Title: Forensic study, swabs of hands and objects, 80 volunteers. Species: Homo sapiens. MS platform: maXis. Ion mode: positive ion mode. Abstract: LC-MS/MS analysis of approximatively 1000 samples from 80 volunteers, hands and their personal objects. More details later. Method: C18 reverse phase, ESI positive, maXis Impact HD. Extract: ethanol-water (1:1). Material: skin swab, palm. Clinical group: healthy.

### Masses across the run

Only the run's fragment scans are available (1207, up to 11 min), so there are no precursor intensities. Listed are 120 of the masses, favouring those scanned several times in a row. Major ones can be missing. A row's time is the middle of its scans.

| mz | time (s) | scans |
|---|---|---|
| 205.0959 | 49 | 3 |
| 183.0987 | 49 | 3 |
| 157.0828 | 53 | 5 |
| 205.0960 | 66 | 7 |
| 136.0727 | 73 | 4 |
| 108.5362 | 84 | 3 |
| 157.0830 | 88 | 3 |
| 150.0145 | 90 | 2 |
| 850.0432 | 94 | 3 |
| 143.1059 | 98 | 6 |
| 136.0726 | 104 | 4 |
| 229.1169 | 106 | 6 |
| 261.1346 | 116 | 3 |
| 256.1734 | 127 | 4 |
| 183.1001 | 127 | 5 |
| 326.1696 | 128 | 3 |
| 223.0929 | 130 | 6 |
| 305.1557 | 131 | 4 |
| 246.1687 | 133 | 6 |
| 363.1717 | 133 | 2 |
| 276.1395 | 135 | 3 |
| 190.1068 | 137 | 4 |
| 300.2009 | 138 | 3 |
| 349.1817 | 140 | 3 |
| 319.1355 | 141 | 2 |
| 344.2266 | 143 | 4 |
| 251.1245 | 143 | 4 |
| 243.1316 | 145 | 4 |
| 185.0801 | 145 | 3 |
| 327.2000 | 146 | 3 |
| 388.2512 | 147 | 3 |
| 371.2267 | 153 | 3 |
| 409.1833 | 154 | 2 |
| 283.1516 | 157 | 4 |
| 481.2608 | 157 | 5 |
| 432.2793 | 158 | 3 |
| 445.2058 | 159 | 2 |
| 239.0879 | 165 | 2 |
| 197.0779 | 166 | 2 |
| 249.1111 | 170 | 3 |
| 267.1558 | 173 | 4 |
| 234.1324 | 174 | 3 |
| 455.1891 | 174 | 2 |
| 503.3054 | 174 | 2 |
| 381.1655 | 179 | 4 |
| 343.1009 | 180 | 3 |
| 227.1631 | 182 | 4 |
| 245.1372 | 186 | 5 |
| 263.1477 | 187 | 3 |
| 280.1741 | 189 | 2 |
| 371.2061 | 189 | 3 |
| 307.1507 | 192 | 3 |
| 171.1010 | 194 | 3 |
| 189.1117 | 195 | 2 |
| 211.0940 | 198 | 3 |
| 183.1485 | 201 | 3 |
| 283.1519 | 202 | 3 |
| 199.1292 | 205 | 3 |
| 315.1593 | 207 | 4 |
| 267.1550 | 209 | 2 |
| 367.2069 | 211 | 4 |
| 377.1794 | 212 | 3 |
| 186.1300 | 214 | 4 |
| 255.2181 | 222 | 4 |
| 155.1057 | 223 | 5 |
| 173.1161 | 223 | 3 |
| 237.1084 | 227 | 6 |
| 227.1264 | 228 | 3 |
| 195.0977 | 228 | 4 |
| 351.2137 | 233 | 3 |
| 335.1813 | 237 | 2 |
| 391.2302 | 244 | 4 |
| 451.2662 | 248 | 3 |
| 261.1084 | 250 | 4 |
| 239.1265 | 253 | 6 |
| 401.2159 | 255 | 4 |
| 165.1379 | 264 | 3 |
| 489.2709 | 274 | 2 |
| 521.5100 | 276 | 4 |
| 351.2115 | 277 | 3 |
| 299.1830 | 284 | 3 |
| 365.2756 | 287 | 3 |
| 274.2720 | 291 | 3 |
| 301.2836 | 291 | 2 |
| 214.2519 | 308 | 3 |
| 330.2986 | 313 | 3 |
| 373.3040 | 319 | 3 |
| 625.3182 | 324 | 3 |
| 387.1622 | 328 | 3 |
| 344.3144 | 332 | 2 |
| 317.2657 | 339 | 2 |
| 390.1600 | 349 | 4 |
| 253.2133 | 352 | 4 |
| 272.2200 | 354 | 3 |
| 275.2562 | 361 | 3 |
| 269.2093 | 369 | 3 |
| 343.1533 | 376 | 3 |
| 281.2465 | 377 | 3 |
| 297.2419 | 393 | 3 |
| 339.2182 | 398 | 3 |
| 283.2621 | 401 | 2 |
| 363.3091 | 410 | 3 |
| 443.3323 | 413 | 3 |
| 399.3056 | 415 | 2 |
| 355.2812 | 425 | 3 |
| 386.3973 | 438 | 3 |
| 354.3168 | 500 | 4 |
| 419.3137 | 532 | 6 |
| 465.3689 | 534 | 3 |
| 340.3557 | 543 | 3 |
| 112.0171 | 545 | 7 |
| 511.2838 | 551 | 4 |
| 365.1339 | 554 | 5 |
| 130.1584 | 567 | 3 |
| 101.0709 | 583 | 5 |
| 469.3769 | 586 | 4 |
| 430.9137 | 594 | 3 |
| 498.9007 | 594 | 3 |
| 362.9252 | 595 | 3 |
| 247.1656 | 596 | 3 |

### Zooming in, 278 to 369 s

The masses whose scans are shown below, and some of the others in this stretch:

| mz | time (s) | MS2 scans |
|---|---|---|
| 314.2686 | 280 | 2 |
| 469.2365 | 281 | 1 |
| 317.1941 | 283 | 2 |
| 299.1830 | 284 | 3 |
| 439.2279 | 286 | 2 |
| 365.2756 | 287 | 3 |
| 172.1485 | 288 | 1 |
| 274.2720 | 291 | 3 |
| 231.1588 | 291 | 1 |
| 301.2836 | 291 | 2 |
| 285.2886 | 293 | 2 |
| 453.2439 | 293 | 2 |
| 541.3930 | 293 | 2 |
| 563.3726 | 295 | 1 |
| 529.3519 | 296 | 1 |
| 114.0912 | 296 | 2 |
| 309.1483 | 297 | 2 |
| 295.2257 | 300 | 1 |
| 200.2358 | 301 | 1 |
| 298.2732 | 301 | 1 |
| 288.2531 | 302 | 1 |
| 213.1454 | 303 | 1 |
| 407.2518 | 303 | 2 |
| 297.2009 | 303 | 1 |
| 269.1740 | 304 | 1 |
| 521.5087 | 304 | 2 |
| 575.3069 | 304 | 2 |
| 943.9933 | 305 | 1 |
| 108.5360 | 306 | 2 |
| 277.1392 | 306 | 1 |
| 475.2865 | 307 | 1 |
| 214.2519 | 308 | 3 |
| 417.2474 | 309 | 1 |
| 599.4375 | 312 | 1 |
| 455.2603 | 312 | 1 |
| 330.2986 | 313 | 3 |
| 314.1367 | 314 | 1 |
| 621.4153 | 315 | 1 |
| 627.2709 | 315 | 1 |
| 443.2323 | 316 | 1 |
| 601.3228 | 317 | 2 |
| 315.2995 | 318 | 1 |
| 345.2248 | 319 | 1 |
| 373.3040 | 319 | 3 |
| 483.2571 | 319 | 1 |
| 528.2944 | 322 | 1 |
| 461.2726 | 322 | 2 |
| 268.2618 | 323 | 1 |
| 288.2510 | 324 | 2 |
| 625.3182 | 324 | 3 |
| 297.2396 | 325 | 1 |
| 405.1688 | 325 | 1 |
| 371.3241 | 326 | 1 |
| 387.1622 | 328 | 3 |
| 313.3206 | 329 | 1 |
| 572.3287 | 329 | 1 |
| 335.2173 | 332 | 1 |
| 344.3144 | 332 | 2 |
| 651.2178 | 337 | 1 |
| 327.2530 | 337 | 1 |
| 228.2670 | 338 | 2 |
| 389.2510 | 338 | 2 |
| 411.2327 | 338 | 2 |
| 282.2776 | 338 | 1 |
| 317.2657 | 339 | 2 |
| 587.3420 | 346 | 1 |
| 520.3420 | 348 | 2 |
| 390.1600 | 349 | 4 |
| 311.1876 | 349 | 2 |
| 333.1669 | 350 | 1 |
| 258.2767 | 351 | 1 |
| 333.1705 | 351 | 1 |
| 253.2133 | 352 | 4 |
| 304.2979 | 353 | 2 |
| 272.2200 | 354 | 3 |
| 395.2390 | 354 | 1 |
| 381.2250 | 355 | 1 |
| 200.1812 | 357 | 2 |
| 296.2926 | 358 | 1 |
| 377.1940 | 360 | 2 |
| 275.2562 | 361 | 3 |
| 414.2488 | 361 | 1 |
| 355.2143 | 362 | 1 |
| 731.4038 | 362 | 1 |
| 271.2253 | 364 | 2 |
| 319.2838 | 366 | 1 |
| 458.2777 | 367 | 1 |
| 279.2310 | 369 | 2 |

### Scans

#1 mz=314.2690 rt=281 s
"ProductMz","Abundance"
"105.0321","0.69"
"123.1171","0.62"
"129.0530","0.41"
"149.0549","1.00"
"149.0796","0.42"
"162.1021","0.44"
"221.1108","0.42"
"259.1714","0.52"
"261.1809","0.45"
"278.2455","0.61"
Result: Best ion formula, uncertain: C18H36NO3+. This scan alone may not settle the call. Much of the strong signal is not assigned to this ion.

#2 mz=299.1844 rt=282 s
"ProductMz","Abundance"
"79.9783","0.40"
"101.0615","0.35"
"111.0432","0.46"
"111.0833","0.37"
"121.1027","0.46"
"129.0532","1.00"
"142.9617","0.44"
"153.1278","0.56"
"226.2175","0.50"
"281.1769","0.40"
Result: Composition C16H27O5+; not identified further. Much of the strong signal is not assigned to this ion.

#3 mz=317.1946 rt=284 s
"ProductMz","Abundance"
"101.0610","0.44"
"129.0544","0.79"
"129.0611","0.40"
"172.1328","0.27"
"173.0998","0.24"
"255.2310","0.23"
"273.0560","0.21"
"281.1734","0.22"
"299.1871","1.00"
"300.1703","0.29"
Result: Likely formula C16H28O6 ([M+H]+, ion C16H29O6+). Much of the strong signal is not assigned to this ion.

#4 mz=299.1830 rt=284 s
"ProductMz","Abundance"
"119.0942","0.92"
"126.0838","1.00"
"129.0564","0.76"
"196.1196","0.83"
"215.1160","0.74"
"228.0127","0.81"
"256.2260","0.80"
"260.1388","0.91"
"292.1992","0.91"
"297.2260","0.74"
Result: Composition C16H27O5+; not identified further. This scan alone may not settle the call. Much of the strong signal is not assigned to this ion.

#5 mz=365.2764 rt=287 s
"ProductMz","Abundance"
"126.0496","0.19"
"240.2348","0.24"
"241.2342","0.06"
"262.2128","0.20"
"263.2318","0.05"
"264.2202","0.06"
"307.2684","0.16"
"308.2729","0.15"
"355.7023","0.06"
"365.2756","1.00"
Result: Best ion formula, uncertain: C19H38N2NaO3+.

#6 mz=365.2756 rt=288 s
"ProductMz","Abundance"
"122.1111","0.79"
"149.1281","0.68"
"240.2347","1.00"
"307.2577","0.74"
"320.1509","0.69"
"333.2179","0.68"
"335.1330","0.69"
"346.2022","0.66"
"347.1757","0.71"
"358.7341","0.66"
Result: Best ion formula, uncertain: C19H38N2NaO3+.

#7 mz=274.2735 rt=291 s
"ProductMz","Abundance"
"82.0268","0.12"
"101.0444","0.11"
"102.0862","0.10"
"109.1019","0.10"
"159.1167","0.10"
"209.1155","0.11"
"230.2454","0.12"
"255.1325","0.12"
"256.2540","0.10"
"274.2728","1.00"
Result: Best ion formula, uncertain: C16H36NO2+.

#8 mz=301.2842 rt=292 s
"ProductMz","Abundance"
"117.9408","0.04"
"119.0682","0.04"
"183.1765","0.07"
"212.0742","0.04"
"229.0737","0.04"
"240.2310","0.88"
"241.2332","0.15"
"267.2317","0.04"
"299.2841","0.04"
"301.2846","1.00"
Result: Likely formula C17H36N2O2 ([M+H]+, ion C17H37N2O2+).
Candidates, with the chance of each: lauramidopropyl dimethylamine oxide, CCCCCCCCCCCC(=O)NCCC[N+](C)(C)[O-] as [M+H]+ (0.29); N-[3-(2-hydroxyethylamino)propyl]dodecanamide, CCCCCCCCCCCC(=O)NCCCNCCO as [M+H]+ (0.14); N-[3-(2-aminoethoxy)propyl]dodecanamide, CCCCCCCCCCCC(=O)NCCCOCCN as [M+H]+ (0.08); N-[3-(1-hydroxyethylamino)propyl]dodecanamide, CCCCCCCCCCCC(=O)NCCCNC(C)O as [M+H]+ (0.08); 3-(dodecanoylamino)propyl-hydroxy-dimethylazanium, CCCCCCCCCCCC(=O)NCCC[N+](C)(C)O as [M]+ (0.06); other (0.35)
Peak formulas, by exact mass: m/z 240.2310 C15H30NO+ (loss of C2H7NO); m/z 301.2846 C17H37N2O2+ (precursor)

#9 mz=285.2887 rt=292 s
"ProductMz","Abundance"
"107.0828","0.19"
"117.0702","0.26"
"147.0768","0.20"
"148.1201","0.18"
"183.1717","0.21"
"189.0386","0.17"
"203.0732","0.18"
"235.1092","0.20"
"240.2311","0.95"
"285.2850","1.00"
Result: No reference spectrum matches. Formula: undetermined. Losses from the precursor: C2H7N to 240.2311.

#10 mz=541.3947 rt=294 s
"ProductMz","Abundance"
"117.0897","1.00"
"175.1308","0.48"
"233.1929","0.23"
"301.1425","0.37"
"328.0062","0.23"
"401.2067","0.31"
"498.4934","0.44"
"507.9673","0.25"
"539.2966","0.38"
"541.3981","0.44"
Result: Best ion formula, uncertain: C27H57O10+. This scan alone may not settle the call. Much of the strong signal is not assigned to this ion.

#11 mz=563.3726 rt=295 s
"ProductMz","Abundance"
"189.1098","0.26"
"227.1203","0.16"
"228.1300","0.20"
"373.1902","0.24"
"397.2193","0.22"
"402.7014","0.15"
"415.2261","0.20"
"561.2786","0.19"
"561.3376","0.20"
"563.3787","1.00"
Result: Best ion formula, uncertain: C27H56NaO10+. This ion alone may not settle the call. Much of the strong signal is not assigned to this ion.

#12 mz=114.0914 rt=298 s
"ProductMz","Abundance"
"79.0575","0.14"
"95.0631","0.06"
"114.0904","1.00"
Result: Composition C6H12NO+; not identified further. This scan alone may not settle the call.

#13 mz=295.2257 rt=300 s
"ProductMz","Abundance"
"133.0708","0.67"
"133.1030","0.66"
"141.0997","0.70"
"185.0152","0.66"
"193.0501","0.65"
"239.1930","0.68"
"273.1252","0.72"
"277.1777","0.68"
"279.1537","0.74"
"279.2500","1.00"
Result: Best ion formula, uncertain: C18H31O3+. Much of the strong signal is not assigned to this ion.

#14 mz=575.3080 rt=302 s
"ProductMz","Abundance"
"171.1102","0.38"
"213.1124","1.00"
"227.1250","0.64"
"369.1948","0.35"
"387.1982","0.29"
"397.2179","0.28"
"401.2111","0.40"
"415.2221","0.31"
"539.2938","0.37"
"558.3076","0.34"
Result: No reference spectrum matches. Formula: undetermined.

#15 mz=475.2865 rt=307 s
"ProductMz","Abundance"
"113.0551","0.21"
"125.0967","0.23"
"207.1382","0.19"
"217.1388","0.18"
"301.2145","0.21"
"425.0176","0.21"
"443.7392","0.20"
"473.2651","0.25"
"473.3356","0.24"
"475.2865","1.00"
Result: Best ion formula, uncertain: C22H44NaO9+. This ion alone may not settle the call. Much of the strong signal is not assigned to this ion.

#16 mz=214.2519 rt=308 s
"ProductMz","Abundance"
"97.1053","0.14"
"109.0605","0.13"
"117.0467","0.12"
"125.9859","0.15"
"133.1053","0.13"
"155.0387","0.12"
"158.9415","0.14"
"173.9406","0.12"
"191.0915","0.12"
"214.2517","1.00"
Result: Best ion formula, uncertain: C14H32N+.

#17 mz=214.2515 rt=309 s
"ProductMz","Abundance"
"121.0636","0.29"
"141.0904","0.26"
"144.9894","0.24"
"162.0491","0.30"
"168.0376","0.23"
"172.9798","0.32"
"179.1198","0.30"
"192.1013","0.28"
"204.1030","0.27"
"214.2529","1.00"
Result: Best ion formula, uncertain: C14H32N+. This scan alone may not settle the call. Much of the strong signal is not assigned to this ion.

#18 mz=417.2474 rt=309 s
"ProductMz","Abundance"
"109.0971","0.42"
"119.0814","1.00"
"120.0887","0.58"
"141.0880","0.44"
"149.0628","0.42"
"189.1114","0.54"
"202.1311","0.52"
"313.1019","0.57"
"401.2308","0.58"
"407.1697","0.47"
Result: Best ion formula, uncertain: C21H37O8+. This spectrum alone may not be enough to confirm it. Much of the strong signal is not assigned to this ion.

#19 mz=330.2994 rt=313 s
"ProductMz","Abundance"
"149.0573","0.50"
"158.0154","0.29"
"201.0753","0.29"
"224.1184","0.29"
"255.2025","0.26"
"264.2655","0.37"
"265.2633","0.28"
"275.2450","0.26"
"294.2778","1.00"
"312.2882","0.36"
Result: Composition C19H40NO3+; not identified further. Much of the strong signal is not assigned to this ion.

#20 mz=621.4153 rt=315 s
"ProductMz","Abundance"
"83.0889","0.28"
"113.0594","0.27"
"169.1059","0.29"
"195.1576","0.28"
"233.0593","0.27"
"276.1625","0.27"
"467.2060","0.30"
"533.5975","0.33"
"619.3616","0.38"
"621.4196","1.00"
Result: Best ion formula, uncertain: C30H62NaO11+. This ion alone may not settle the call. Much of the strong signal is not assigned to this ion.

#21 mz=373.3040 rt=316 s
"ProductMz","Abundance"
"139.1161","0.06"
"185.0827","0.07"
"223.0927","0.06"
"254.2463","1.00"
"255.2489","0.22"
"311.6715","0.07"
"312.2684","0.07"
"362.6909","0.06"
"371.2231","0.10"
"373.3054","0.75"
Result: Likely formula C20H40N2O4 ([M+H]+, ion C20H41N2O4+).
Candidates for C20H40N2O4 [M+H]+, with the chance of each: CCCCCCCCCCCCCC(=O)NCCN(CCO)CC(=O)O (0.45); CCCCCCCCCCCCCC(=O)NCCN(CC(=O)O)C(C)O (0.05); CCCCCCCCCCCCCC(=O)N(CCO)CCNCC(=O)O (0.03); other (0.47)
Peak formulas, by exact mass: m/z 254.2463 C16H32NO+; m/z 373.3054 C20H41N2O4+ (precursor)

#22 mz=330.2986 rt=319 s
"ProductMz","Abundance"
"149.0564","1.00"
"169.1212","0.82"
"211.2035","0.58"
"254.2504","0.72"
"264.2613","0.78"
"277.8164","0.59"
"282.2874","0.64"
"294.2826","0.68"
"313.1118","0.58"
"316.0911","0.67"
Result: Best ion formula, uncertain: C19H40NO3+. Much of the strong signal is not assigned to this ion.

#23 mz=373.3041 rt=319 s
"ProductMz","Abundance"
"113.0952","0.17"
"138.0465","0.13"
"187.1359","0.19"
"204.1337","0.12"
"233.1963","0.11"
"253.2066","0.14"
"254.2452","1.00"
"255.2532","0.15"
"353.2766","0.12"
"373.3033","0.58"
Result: Best ion formula, uncertain: C20H41N2O4+. This scan alone may not settle the call.

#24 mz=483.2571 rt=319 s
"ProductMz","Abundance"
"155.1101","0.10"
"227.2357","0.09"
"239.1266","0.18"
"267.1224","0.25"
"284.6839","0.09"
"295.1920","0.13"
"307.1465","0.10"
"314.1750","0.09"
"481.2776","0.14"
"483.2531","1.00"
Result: Best ion formula, uncertain: C23H40NaO9+. This ion alone may not settle the call.

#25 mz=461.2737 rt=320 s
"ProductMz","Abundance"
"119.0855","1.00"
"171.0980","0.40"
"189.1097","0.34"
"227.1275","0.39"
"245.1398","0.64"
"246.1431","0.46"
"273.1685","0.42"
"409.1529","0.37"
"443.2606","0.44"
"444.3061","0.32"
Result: Best ion formula, uncertain: C23H41O9+. This scan alone may not settle the call. Much of the strong signal is not assigned to this ion.

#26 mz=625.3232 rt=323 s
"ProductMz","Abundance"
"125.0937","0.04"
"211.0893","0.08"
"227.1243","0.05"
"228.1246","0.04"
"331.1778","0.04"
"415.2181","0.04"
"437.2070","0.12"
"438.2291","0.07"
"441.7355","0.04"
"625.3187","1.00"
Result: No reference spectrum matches. Formula: undetermined.

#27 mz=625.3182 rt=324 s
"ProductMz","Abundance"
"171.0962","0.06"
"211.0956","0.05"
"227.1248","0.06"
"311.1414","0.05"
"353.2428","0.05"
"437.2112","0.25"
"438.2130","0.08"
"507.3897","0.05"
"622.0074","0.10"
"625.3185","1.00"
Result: Composition C30H50NaO12+; not identified further. This ion alone may not settle the call.

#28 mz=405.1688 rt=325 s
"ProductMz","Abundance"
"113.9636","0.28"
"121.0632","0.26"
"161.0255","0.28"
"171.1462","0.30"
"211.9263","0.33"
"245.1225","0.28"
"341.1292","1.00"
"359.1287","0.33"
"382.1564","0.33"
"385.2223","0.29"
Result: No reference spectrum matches. Formula: undetermined. Losses from the precursor: C2H6O to 359.1287.

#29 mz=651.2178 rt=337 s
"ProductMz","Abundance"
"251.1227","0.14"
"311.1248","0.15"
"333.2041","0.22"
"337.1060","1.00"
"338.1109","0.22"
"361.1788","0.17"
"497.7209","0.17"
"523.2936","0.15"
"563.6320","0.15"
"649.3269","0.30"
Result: Best ion formula, uncertain: C36H36NaO10+. Much of the strong signal is not assigned to this ion.

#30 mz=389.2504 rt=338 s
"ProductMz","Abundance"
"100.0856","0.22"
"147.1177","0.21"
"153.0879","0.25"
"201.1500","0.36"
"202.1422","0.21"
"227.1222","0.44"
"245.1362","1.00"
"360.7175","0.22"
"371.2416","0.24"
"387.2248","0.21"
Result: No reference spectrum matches. Ranked ion formulas (unconfirmed): C16H33N6O5+, score 0.11. Losses from the precursor: H2O to 371.2416. Small ions: 100.0856 C4H10N3+.

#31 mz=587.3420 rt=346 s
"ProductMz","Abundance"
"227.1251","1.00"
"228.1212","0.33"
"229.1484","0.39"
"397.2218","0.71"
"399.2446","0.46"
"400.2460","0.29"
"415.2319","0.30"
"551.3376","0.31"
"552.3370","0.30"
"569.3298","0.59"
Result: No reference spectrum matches. Formula: undetermined. Losses from the precursor: H2O to 569.3298.

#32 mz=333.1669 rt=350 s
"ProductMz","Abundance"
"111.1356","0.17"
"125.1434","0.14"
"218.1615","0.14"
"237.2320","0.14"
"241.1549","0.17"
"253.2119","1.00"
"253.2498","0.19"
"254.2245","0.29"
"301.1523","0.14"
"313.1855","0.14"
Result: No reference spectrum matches. Formula: undetermined. Losses from the precursor: SO3 to 253.2119.

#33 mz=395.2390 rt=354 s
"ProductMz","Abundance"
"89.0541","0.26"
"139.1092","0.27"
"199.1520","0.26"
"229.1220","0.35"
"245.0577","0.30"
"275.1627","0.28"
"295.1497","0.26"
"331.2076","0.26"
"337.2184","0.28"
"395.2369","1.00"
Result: Best ion formula, uncertain: C20H36NaO6+. This ion alone may not settle the call. Much of the strong signal is not assigned to this ion.

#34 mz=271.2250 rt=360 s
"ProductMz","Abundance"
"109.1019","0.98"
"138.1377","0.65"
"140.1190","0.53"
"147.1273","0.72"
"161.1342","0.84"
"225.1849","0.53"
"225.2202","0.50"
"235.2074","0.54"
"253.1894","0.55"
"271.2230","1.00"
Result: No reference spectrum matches. Formula: undetermined. Losses from the precursor: CH2O2 to 225.2202.

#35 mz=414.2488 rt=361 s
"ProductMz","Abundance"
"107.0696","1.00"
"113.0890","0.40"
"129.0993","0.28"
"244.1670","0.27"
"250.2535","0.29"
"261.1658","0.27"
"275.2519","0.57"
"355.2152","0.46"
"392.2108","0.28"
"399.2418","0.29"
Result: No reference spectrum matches. Formula: undetermined. Small ions: 107.0696 C4H11O3+.

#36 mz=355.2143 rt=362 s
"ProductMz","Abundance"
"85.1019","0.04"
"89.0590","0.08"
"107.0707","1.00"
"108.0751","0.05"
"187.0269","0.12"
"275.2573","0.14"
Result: [M+H]+ of C16H34O6S; probably 2-(2-dodecoxyethoxy)ethyl hydrogen sulfate, CCCCCCCCCCCCOCCOCCOS(=O)(=O)O or a near isomer.
Peak formulas, by exact mass: m/z 89.0590 C4H9O2+; m/z 107.0707 C4H11O3+; m/z 187.0269 C4H11O6S+; m/z 275.2573 C16H35O3+ (loss of SO3)

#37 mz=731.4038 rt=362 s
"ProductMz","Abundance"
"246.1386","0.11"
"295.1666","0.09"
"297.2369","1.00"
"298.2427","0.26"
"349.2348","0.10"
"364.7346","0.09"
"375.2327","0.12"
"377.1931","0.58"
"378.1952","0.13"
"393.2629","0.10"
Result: Elutes with scan 36, and the two masses fit one molecule, C16H34O6S, as [M+H]+ there and [2M+Na]+ here. The ion is then C32H68NaO12S2+.

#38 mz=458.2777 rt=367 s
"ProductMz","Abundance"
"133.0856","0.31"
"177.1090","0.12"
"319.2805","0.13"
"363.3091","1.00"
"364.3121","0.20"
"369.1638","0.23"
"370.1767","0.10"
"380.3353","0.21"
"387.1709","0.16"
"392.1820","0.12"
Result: Likely formula C20H40O8S ([M+NH4]+, ion C20H44NO8S+). This scan alone may not settle the call.
Candidates for C20H40O8S [M+NH4]+, with the chance of each: CCCCCCCCCCCCOCCOCCOCCOS(=O)(=O)OC(C)=O (in silico) (0.14); other (0.86)
Peak formulas, by exact mass: m/z 133.0856 C6H13O3+; m/z 363.3091 C20H43O5+ (loss of HNO3S)

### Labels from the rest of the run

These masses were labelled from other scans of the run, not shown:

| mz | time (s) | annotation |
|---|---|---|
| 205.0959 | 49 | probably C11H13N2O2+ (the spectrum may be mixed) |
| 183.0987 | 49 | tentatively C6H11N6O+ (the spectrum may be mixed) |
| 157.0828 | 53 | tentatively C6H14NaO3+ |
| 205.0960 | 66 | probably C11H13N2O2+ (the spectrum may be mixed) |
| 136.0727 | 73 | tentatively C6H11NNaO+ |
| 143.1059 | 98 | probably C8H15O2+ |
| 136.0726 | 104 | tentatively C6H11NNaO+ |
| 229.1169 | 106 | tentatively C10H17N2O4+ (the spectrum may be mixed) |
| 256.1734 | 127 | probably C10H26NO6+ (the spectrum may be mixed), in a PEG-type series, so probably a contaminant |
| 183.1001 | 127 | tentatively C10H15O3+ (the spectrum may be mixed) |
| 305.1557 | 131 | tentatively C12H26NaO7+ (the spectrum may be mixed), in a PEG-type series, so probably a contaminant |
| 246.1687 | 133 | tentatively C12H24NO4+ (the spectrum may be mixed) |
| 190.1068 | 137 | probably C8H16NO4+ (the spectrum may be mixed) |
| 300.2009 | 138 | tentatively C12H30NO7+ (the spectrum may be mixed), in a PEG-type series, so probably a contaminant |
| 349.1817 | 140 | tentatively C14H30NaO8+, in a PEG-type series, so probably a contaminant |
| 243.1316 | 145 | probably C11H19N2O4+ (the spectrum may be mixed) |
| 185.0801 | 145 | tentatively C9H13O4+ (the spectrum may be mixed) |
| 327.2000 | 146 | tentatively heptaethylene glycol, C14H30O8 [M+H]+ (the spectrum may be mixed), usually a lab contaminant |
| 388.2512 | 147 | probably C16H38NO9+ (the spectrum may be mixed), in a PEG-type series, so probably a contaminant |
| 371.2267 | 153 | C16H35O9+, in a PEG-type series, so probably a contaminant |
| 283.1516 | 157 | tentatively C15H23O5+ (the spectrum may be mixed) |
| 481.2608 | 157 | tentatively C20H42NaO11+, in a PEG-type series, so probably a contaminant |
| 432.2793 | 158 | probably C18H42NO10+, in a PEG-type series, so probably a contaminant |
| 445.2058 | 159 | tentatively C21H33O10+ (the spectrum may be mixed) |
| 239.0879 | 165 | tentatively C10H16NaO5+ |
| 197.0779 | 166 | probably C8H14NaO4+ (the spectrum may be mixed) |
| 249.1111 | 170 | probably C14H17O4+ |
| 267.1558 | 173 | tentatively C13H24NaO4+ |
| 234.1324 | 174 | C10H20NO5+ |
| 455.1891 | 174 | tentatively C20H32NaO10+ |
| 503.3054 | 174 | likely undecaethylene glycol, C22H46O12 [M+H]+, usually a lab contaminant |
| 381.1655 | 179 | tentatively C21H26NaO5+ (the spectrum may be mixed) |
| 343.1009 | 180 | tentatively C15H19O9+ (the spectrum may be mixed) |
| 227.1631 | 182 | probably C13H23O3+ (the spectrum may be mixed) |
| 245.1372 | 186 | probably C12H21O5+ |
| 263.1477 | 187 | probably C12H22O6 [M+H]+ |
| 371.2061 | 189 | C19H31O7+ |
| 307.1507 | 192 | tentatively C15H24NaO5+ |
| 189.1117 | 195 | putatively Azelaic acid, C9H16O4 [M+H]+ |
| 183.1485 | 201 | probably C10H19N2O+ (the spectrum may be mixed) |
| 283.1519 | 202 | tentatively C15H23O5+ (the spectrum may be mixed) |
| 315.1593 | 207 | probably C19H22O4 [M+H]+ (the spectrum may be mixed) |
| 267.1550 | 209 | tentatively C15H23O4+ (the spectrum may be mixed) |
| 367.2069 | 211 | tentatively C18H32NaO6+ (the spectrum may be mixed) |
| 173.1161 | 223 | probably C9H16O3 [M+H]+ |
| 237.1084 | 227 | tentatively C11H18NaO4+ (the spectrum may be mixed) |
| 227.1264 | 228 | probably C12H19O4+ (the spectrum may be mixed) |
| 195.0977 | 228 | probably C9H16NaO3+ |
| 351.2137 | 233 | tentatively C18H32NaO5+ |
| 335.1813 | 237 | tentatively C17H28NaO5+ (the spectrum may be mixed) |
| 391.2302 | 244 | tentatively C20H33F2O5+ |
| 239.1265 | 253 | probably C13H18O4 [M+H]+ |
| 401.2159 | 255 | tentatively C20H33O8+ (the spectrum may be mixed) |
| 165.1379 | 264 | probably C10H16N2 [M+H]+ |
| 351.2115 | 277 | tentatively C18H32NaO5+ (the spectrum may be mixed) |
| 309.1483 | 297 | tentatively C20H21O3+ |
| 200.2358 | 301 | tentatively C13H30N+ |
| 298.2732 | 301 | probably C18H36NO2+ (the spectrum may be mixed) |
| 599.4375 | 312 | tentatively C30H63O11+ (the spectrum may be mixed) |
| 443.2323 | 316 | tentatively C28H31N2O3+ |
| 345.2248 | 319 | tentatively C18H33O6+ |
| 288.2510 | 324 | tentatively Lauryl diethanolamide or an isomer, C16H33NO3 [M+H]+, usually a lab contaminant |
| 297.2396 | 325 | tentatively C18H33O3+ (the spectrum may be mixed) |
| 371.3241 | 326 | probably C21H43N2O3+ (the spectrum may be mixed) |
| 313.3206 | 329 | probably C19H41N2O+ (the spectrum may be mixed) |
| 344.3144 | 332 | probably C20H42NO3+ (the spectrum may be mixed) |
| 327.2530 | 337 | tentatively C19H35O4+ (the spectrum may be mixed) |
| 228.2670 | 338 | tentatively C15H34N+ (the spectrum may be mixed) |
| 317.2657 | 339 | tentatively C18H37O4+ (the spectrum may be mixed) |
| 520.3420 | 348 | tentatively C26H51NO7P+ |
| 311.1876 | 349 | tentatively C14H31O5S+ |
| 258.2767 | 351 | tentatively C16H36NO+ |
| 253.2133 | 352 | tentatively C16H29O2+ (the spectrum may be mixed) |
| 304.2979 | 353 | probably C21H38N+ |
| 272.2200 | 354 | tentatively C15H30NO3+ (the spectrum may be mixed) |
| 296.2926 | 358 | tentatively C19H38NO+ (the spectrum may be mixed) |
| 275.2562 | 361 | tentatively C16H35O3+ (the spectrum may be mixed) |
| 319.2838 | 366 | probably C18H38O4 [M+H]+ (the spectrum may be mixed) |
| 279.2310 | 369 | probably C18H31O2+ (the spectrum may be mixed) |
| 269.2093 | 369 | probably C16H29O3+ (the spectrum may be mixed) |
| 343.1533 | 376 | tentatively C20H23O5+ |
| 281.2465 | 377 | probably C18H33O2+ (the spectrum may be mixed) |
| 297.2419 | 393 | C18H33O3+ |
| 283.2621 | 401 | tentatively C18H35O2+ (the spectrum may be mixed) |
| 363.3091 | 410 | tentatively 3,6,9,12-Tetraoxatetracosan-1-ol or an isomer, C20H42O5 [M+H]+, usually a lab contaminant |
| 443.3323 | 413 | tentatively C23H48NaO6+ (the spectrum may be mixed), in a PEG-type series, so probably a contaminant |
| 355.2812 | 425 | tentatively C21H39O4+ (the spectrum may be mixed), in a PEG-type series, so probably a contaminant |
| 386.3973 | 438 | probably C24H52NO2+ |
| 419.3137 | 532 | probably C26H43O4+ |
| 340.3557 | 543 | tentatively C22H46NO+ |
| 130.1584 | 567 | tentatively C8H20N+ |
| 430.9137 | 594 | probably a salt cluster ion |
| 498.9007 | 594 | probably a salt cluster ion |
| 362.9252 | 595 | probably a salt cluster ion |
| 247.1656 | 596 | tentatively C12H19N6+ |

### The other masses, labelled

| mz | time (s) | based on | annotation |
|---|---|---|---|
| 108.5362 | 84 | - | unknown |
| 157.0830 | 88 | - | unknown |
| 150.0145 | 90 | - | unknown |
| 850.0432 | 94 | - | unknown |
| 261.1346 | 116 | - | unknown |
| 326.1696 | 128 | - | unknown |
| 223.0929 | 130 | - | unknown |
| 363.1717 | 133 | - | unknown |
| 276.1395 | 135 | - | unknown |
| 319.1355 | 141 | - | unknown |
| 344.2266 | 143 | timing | probably [M+NH4]+ of the molecule that gives 327.2000 (tentatively heptaethylene glycol), usually a lab contaminant |
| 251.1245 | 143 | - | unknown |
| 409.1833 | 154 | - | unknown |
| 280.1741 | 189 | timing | probably [M+NH4]+ of the molecule that gives 263.1477 (C12H22O6) |
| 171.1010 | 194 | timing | probably [M+H-H2O]+ of the molecule that gives 189.1117 (putatively Azelaic acid) |
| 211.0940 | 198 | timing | probably [M+Na]+ of the molecule that gives 189.1117 (putatively Azelaic acid) |
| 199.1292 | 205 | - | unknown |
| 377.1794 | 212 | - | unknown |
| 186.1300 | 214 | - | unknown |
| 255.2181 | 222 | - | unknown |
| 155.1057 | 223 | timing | probably [M+H-H2O]+ of the molecule that gives 173.1161 (C9H16O3) |
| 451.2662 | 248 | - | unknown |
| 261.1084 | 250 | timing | probably [M+Na]+ of the molecule that gives 239.1265 (C13H18O4) |
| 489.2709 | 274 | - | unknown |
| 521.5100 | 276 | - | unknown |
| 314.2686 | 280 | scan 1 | tentatively C18H36NO3+ (the spectrum may be mixed) |
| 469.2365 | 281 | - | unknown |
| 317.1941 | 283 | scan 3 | probably C16H28O6 [M+H]+ (the spectrum may be mixed) |
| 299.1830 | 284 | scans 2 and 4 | probably C16H27O5+ (the spectrum may be mixed) |
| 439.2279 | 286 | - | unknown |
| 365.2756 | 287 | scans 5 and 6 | tentatively C19H38N2NaO3+ |
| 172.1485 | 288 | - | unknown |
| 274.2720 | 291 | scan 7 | tentatively C16H36NO2+ |
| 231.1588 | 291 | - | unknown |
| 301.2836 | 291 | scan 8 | probably C17H36N2O2 [M+H]+ |
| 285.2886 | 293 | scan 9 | unknown |
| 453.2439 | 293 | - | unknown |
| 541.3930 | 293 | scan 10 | tentatively C27H57O10+ (the spectrum may be mixed) |
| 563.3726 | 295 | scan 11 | tentatively C27H56NaO10+ (the spectrum may be mixed) |
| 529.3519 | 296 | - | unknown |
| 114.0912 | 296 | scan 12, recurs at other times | probably C6H12NO+ (perhaps background, or a peak's tail) |
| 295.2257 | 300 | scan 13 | tentatively C18H31O3+ (the spectrum may be mixed) |
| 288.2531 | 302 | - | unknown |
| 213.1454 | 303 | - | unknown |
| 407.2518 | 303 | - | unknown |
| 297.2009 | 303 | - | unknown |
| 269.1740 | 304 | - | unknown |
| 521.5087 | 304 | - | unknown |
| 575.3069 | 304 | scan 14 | unknown |
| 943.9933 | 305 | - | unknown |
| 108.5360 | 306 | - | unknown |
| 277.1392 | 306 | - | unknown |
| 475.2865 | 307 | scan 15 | tentatively C22H44NaO9+ (the spectrum may be mixed) |
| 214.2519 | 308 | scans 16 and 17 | tentatively C14H32N+ |
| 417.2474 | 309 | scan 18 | tentatively C21H37O8+ (the spectrum may be mixed) |
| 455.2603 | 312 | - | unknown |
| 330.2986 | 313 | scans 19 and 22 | probably C19H40NO3+ (the spectrum may be mixed) |
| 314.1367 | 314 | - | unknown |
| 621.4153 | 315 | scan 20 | tentatively C30H62NaO11+ (the spectrum may be mixed) |
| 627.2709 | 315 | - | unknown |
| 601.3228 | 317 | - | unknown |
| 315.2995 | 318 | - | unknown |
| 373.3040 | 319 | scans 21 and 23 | probably C20H40N2O4 [M+H]+ |
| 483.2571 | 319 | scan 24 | tentatively C23H40NaO9+ |
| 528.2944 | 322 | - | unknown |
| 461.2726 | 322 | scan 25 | tentatively C23H41O9+ (the spectrum may be mixed) |
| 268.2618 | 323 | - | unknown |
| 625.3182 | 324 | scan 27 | probably C30H50NaO12+ |
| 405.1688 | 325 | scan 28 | unknown |
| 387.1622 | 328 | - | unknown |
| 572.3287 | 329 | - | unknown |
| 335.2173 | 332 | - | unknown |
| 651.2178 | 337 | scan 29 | tentatively C36H36NaO10+ (the spectrum may be mixed) |
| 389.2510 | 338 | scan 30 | unknown |
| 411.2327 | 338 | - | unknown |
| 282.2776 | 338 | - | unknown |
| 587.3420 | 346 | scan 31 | unknown |
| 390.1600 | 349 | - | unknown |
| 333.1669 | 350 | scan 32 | unknown |
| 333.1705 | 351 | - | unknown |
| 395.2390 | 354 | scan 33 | tentatively C20H36NaO6+ (the spectrum may be mixed) |
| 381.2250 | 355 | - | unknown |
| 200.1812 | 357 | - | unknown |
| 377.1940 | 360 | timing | probably [M+Na]+ of the molecule that gives 355.2143 (likely 2-(2-dodecoxyethoxy)ethyl hydrogen sulfate or an isomer), usually a lab contaminant |
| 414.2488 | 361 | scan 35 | unknown |
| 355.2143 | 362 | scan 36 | likely 2-(2-dodecoxyethoxy)ethyl hydrogen sulfate or an isomer, C16H34O6S [M+H]+, usually a lab contaminant |
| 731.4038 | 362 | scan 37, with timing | probably [2M+Na]+ of the molecule that gives 355.2143 (likely 2-(2-dodecoxyethoxy)ethyl hydrogen sulfate or an isomer), usually a lab contaminant |
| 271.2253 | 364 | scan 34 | unknown |
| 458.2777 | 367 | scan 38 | probably C20H40O8S [M+NH4]+ |
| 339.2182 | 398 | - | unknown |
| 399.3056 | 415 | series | likely an ethoxylated polymer, one of a series 44.026 Da apart in neutral mass |
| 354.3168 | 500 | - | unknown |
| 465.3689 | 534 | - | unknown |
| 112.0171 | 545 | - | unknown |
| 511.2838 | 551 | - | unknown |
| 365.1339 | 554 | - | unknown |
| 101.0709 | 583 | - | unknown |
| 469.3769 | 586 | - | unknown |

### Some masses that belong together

- At 146 s, 2 masses probably come from one molecule, tentatively heptaethylene glycol (C14H30O8), usually a lab contaminant: 327.2000 [M+H]+ and 344.2266 [M+NH4]+.
- At 187 s, 2 masses probably come from one molecule, C12H22O6: 263.1477 [M+H]+ and 280.1741 [M+NH4]+.
- At 195 s, 3 masses probably come from one molecule, putatively Azelaic acid (C9H16O4): 189.1117 [M+H]+, 211.0940 [M+Na]+ and 171.1010 [M+H-H2O]+.
- At 223 s, 2 masses probably come from one molecule, C9H16O3: 173.1161 [M+H]+ and 155.1057 [M+H-H2O]+.
- At 253 s, 2 masses probably come from one molecule, C13H18O4: 239.1265 [M+H]+ and 261.1084 [M+Na]+.
- At 362 s, 3 masses probably come from one molecule, likely 2-(2-dodecoxyethoxy)ethyl hydrogen sulfate or an isomer (C16H34O6S), usually a lab contaminant: 355.2143 [M+H]+, 377.1940 [M+Na]+ and 731.4038 [2M+Na]+.